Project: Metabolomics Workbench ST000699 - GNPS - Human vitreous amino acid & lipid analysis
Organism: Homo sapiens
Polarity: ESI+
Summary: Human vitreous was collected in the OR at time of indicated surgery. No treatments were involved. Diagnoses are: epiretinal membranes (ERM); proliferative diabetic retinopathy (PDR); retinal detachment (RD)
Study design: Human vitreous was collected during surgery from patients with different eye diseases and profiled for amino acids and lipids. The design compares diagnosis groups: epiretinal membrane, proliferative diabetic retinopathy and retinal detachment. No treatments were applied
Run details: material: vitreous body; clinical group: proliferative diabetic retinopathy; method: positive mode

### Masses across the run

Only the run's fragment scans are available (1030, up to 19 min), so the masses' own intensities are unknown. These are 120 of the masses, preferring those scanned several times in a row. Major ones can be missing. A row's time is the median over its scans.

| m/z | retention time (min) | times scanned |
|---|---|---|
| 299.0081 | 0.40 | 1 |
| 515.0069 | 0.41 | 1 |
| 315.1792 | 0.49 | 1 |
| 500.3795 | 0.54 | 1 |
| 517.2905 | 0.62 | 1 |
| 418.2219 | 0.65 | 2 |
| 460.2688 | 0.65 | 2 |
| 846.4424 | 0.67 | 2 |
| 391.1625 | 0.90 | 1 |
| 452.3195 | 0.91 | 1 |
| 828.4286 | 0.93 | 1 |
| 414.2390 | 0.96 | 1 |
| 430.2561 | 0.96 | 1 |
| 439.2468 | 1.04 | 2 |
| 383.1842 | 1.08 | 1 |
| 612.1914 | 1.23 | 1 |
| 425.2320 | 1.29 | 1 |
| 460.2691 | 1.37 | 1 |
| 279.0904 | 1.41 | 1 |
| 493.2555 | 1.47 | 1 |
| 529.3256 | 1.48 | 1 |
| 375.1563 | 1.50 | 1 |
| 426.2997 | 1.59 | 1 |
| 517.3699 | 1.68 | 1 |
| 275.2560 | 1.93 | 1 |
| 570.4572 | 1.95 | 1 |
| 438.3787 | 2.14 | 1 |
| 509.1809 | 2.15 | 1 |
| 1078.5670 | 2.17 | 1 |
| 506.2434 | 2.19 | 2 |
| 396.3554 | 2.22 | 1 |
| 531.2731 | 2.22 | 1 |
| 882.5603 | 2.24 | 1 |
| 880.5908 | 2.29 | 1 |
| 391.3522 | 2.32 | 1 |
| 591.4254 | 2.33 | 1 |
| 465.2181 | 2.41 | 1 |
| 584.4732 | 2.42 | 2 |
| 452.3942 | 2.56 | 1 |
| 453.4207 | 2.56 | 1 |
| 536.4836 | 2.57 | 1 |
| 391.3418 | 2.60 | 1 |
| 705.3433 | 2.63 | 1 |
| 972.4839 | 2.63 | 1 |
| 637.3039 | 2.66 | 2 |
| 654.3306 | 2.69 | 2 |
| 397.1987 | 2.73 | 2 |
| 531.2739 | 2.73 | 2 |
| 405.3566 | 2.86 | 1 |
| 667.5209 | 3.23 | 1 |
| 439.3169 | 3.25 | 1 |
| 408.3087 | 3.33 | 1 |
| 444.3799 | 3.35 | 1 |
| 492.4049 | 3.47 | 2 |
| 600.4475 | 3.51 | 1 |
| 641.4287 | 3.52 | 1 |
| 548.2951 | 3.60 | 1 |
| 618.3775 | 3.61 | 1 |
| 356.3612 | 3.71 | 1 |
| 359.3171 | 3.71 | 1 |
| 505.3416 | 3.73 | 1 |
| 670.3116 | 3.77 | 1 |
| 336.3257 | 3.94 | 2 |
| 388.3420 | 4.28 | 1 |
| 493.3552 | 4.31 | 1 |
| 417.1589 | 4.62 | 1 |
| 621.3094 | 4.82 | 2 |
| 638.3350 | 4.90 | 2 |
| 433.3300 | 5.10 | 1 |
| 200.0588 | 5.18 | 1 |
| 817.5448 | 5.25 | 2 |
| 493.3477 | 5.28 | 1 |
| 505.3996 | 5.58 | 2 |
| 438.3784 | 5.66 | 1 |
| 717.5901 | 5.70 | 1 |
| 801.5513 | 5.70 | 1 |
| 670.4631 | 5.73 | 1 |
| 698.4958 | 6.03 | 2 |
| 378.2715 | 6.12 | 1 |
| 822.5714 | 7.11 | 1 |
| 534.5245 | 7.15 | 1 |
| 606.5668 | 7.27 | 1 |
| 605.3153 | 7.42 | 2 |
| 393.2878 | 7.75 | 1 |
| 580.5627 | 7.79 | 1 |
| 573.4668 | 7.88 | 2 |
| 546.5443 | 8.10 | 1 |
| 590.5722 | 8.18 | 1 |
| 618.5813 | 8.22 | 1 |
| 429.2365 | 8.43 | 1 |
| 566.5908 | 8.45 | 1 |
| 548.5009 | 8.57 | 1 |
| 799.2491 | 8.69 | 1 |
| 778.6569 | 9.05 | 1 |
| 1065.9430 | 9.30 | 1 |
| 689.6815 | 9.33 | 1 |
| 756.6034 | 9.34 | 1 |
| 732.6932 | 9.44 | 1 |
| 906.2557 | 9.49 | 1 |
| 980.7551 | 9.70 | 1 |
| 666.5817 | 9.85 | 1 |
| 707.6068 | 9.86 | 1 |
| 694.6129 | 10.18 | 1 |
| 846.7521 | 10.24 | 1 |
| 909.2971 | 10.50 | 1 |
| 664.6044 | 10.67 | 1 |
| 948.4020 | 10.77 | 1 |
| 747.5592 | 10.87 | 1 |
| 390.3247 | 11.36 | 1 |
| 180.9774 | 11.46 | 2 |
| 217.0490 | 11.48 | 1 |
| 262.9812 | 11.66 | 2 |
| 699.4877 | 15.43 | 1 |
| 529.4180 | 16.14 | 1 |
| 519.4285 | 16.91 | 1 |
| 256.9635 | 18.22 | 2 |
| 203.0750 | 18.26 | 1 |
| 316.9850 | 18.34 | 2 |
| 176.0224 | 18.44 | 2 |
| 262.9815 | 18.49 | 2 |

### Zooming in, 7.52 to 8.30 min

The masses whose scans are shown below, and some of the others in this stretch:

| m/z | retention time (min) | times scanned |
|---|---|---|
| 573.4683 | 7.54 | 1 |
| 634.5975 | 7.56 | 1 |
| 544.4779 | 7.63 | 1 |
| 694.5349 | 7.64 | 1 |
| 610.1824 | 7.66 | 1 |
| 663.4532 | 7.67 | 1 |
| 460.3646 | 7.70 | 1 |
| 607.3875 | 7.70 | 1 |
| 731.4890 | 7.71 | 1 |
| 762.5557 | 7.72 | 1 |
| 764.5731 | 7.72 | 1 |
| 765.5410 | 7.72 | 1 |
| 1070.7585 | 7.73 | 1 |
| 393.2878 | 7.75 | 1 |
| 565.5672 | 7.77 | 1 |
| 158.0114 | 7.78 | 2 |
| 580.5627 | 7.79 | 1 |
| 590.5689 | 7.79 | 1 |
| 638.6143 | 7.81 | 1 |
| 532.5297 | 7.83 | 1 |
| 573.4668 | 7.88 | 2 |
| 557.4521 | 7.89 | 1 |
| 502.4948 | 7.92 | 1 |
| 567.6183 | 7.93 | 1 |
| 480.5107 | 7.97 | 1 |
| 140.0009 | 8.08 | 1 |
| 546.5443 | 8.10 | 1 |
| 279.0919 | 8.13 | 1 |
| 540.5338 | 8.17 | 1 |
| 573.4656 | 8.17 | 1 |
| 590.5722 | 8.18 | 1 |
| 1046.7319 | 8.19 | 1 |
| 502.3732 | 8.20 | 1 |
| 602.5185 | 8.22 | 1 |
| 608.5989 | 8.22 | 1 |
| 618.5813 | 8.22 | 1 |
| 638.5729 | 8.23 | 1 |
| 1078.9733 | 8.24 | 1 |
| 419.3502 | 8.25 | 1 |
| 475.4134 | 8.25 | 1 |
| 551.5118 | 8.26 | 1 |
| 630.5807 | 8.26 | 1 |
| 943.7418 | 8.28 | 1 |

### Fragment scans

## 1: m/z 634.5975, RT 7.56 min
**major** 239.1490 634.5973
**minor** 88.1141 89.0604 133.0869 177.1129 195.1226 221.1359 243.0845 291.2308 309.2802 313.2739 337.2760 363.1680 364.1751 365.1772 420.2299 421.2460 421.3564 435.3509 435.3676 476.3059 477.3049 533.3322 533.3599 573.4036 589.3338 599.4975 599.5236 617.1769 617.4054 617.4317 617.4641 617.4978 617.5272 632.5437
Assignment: Low-mass fragments fit 133.0869 C6H13O3+, 89.0604 C4H9O2+. Possible markers: 133.0869 (polyethylene glycol unit).

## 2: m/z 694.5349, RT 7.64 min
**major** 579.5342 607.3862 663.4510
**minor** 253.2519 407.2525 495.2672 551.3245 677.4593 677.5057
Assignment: Candidate ion formulas, none certain: C39H72N3O7+ 0.09.

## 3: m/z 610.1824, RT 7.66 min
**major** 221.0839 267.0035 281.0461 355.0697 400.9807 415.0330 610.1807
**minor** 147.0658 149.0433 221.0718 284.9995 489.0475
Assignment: Reads as siloxane background ion. Estimated probability 0.95.

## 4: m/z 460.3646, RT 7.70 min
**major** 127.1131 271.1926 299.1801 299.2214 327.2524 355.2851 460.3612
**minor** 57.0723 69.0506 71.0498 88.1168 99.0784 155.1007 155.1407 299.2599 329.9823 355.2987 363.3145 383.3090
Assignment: Ion C25H50NO6+, likely [M+NH4]+ of C25H46O6; structure open. Estimated probability 0.88. Class: Glycerolipids. This scan alone may not settle the call.
Peak assignments:
m/z 460.3612 precursor
m/z 355.2851 C21H39O4+ loss of C4H11NO2
m/z 327.2524 C19H35O4+ loss of C6H15NO2
m/z 299.2599 C18H35O3+ loss of C7H15NO3
m/z 299.2214 C17H31O4+ loss of C8H19NO2
m/z 71.0498 C4H7O+

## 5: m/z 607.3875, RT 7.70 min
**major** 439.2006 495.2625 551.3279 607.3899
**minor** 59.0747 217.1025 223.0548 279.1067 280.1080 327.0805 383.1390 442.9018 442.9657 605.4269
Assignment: Ion C38H56O4P+, likely [M+H]+ of C38H55O4P; structure open. Estimated probability 0.71.
Structure candidates for C38H55O4P [M+H]+, most likely first:
CC(C)(C)c1ccc(OP(=O)(Oc2ccc(C(C)(C)C)cc2C(C)(C)C)Oc2ccc(C(C)(C)C)cc2C(C)(C)C)cc1 (in silico) (0.12)
(2-tert-butylphenyl) bis(2,4-ditert-butylphenyl) phosphate, CC(C)(C)c1ccc(OP(=O)(Oc2ccccc2C(C)(C)C)Oc2ccc(C(C)(C)C)cc2C(C)(C)C)c(C(C)(C)C)c1 (0.04)
CC(C)(C)CC(C)(C)c1ccc(OP(=O)(Oc2ccc(C(C)(C)C)cc2)Oc2ccc(C(C)(C)CC(C)(C)C)cc2)cc1 (in silico) (0.03)
none of these (0.81)
Peak assignments:
m/z 607.3899 precursor
m/z 551.3279 C34H48O4P+ loss of C4H8
m/z 439.2006 C26H32O4P+ loss of C12H24
m/z 383.1390 C22H24O4P+
m/z 217.1025 C17H13+

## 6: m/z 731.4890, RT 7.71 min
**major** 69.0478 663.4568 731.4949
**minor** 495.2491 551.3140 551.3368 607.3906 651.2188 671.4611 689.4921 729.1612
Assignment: Tentative composition C50H64N2NaO+. This scan alone may not settle the call. Estimated probability 0.69.
Peak assignments:
m/z 731.4949 precursor
m/z 689.4921 C49H64NNa+•
m/z 551.3368 C38H44N2Na+ loss of C12H20O
m/z 551.3140 C38H42NNaO+•

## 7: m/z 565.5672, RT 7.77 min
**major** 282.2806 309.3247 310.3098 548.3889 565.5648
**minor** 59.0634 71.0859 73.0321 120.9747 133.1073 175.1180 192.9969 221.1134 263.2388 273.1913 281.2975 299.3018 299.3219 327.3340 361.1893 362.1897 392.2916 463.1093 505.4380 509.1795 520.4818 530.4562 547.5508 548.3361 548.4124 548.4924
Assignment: Tentative composition C36H73N2O2+.

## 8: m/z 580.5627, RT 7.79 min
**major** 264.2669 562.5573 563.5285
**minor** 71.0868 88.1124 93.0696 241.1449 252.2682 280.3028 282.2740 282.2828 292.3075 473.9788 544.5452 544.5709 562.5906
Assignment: Tentatively the lipid Cer 37:1;O2 (C37H73NO3, [M+H]+). Estimated probability 0.68.
Peak assignments:
m/z 562.5573 C37H72NO2+ loss of H2O
m/z 544.5452 C37H70NO+ loss of 2 H2O
m/z 264.2669 C18H34N+
m/z 252.2682 C17H34N+

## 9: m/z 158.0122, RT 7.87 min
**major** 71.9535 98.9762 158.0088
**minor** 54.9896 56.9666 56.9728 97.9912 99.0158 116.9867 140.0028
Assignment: Reads as inorganic or metal-containing ion. Estimated probability 0.80.

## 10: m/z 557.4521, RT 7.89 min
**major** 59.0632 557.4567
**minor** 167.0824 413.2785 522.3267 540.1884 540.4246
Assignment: Tentative composition C31H61N2O6+. This ion alone may not settle the call.

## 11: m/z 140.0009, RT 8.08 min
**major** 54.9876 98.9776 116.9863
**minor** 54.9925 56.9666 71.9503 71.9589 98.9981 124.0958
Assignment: Reads as inorganic or metal-containing ion. Estimated probability 0.80.

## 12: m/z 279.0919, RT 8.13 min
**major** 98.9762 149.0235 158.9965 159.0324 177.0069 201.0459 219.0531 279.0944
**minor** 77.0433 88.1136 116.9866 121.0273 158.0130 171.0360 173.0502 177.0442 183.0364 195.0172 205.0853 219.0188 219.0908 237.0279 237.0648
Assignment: Reads as metal adduct ion. Estimated probability 0.56.

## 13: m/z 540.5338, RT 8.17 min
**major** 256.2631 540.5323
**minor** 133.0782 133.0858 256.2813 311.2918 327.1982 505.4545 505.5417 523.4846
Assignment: Tentative composition C34H70NO3+. This scan alone may not settle the call.

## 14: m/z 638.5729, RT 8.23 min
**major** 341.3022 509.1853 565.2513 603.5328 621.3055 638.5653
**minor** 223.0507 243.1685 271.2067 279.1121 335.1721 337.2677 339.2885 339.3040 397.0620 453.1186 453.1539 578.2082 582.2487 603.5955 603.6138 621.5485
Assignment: The ion is C39H76NO5+. This scan alone may not settle the call. Much of the strong signal is not assigned to this ion.

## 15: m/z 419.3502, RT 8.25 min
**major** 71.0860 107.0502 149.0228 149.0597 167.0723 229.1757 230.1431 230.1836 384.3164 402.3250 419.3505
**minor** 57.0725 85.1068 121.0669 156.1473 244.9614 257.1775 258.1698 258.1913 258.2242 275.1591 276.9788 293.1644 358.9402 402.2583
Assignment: Tentative composition C27H47O3+.

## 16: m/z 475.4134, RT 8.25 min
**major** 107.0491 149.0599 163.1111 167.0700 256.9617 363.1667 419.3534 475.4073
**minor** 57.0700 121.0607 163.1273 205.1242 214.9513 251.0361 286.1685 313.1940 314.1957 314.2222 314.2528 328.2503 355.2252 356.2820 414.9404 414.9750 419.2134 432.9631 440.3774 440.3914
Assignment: Tentative composition C31H55O3+. This scan alone may not settle the call. Estimated probability 0.79.
Structure candidates for C31H54O3 [M+H]+, most likely first:
octadecyl 3-(3-tert-butyl-4-hydroxyphenyl)propanoate, CCCCCCCCCCCCCCCCCCOC(=O)CCc1ccc(O)c(C(C)(C)C)c1 (0.07)
octadecyl 3-(2-tert-butyl-4-hydroxyphenyl)propanoate, CCCCCCCCCCCCCCCCCCOC(=O)CCc1ccc(O)cc1C(C)(C)C (0.07)
CCCCC(C)CC(C)(C)c1cc(CCC(=O)OCC(C)(C)CCCC)cc(C(C)(C)C)c1O (0.04)
CC(C)CCCCCCCCCCCOC(=O)CCc1cc(C(C)(C)C)c(O)c(C(C)(C)C)c1 (0.04)
tetradecyl 3-(3,5-ditert-butyl-4-hydroxyphenyl)propanoate, CCCCCCCCCCCCCCOC(=O)CCc1cc(C(C)(C)C)c(O)c(C(C)(C)C)c1 (0.03)
none of these (0.75)
Peak assignments:
m/z 419.3534 C27H47O3+ loss of C4H8
m/z 167.0700 C9H11O3+
m/z 163.1111 C11H15O+
m/z 149.0599 C9H9O2+
m/z 107.0491 C7H7O+

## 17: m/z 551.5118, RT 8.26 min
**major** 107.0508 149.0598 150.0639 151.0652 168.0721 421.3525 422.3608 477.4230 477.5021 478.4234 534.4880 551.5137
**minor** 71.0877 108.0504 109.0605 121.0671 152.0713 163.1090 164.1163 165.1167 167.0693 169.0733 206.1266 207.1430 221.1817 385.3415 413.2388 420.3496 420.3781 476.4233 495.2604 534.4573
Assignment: Neutral losses: NH3 to 534.4880. Candidate ion formulas, none certain: C34H67N2O3+ 0.70. If right, neutral C34H66N2O3, [M+H]+. Assuming C34H67N2O3+: fragment formulas: 534.4880 C34H64NO3+, 478.4234 C30H56NO3+, 477.5021 C33H65O+, 422.3608 C26H48NO3+, 167.0693 C9H11O3+, 149.0598 C9H9O2+, 109.0605 C2H9N2O3+.

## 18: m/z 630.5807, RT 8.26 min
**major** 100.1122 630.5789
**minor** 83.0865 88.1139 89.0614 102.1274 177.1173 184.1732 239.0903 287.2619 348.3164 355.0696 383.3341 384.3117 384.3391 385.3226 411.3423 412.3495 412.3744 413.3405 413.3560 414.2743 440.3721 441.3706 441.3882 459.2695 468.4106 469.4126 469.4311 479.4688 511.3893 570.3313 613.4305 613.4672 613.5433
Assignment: The ion is C39H77NNaO3+. This ion alone may not settle the call.

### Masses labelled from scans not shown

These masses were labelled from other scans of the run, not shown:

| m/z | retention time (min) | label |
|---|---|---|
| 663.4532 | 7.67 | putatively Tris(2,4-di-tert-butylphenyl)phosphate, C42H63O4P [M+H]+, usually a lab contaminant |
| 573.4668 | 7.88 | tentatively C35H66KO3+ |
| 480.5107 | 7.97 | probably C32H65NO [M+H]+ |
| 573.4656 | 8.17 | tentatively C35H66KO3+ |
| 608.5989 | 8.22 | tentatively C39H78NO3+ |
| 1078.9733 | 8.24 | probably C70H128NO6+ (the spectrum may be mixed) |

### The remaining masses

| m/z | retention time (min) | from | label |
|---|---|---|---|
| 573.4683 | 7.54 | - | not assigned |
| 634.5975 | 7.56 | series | probably a PEG-type polymer or detergent, in a series with steps of C2H4O |
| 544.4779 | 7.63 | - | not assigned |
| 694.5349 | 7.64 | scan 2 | not assigned |
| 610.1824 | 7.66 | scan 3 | probably a siloxane background ion |
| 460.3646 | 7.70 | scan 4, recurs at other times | probably C25H46O6 [M+NH4]+ (perhaps background, or a peak's tail) |
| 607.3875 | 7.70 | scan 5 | probably C38H55O4P [M+H]+ |
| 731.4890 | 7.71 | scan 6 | tentatively C50H64N2NaO+ |
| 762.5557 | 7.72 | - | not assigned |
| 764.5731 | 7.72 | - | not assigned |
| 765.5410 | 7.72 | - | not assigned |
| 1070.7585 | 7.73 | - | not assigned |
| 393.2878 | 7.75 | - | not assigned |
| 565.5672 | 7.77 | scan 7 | tentatively C36H73N2O2+ |
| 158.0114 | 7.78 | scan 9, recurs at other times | probably an inorganic or metal-containing ion (perhaps background, or a peak's tail) |
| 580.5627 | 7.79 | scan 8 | tentatively Cer 37:1;O2, C37H73NO3 [M+H]+ |
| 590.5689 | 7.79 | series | probably a PEG-type polymer or detergent, in a series with steps of C2H4O |
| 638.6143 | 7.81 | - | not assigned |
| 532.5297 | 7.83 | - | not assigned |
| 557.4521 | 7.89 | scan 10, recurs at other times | tentatively C31H61N2O6+ (perhaps background, or a peak's tail) |
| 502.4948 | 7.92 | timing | probably [M+Na]+ of the molecule that gives 480.5107 (C32H65NO) |
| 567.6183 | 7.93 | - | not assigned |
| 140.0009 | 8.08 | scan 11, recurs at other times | probably an inorganic or metal-containing ion (perhaps background, or a peak's tail) |
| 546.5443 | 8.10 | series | probably a PEG-type polymer or detergent, in a series with steps of C2H4O |
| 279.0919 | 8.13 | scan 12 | probably a metal adduct ion |
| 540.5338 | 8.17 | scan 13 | tentatively C34H70NO3+ |
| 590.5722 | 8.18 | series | probably a PEG-type polymer or detergent, in a series with steps of C2H4O |
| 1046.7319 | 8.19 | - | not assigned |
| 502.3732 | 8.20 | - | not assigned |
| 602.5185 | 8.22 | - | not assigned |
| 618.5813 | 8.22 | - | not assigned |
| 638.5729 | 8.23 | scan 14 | probably C39H76NO5+ (the spectrum may be mixed) |
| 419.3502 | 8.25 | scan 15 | tentatively C27H47O3+ |
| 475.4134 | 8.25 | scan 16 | tentatively C31H55O3+ |
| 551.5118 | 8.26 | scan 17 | not assigned |
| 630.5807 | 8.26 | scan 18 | probably C39H77NNaO3+ |
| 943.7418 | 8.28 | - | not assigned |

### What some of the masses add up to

- At 7.97 min, 2 masses probably come from one molecule, C32H65NO: 480.5107 [M+H]+ and 502.4948 [M+Na]+.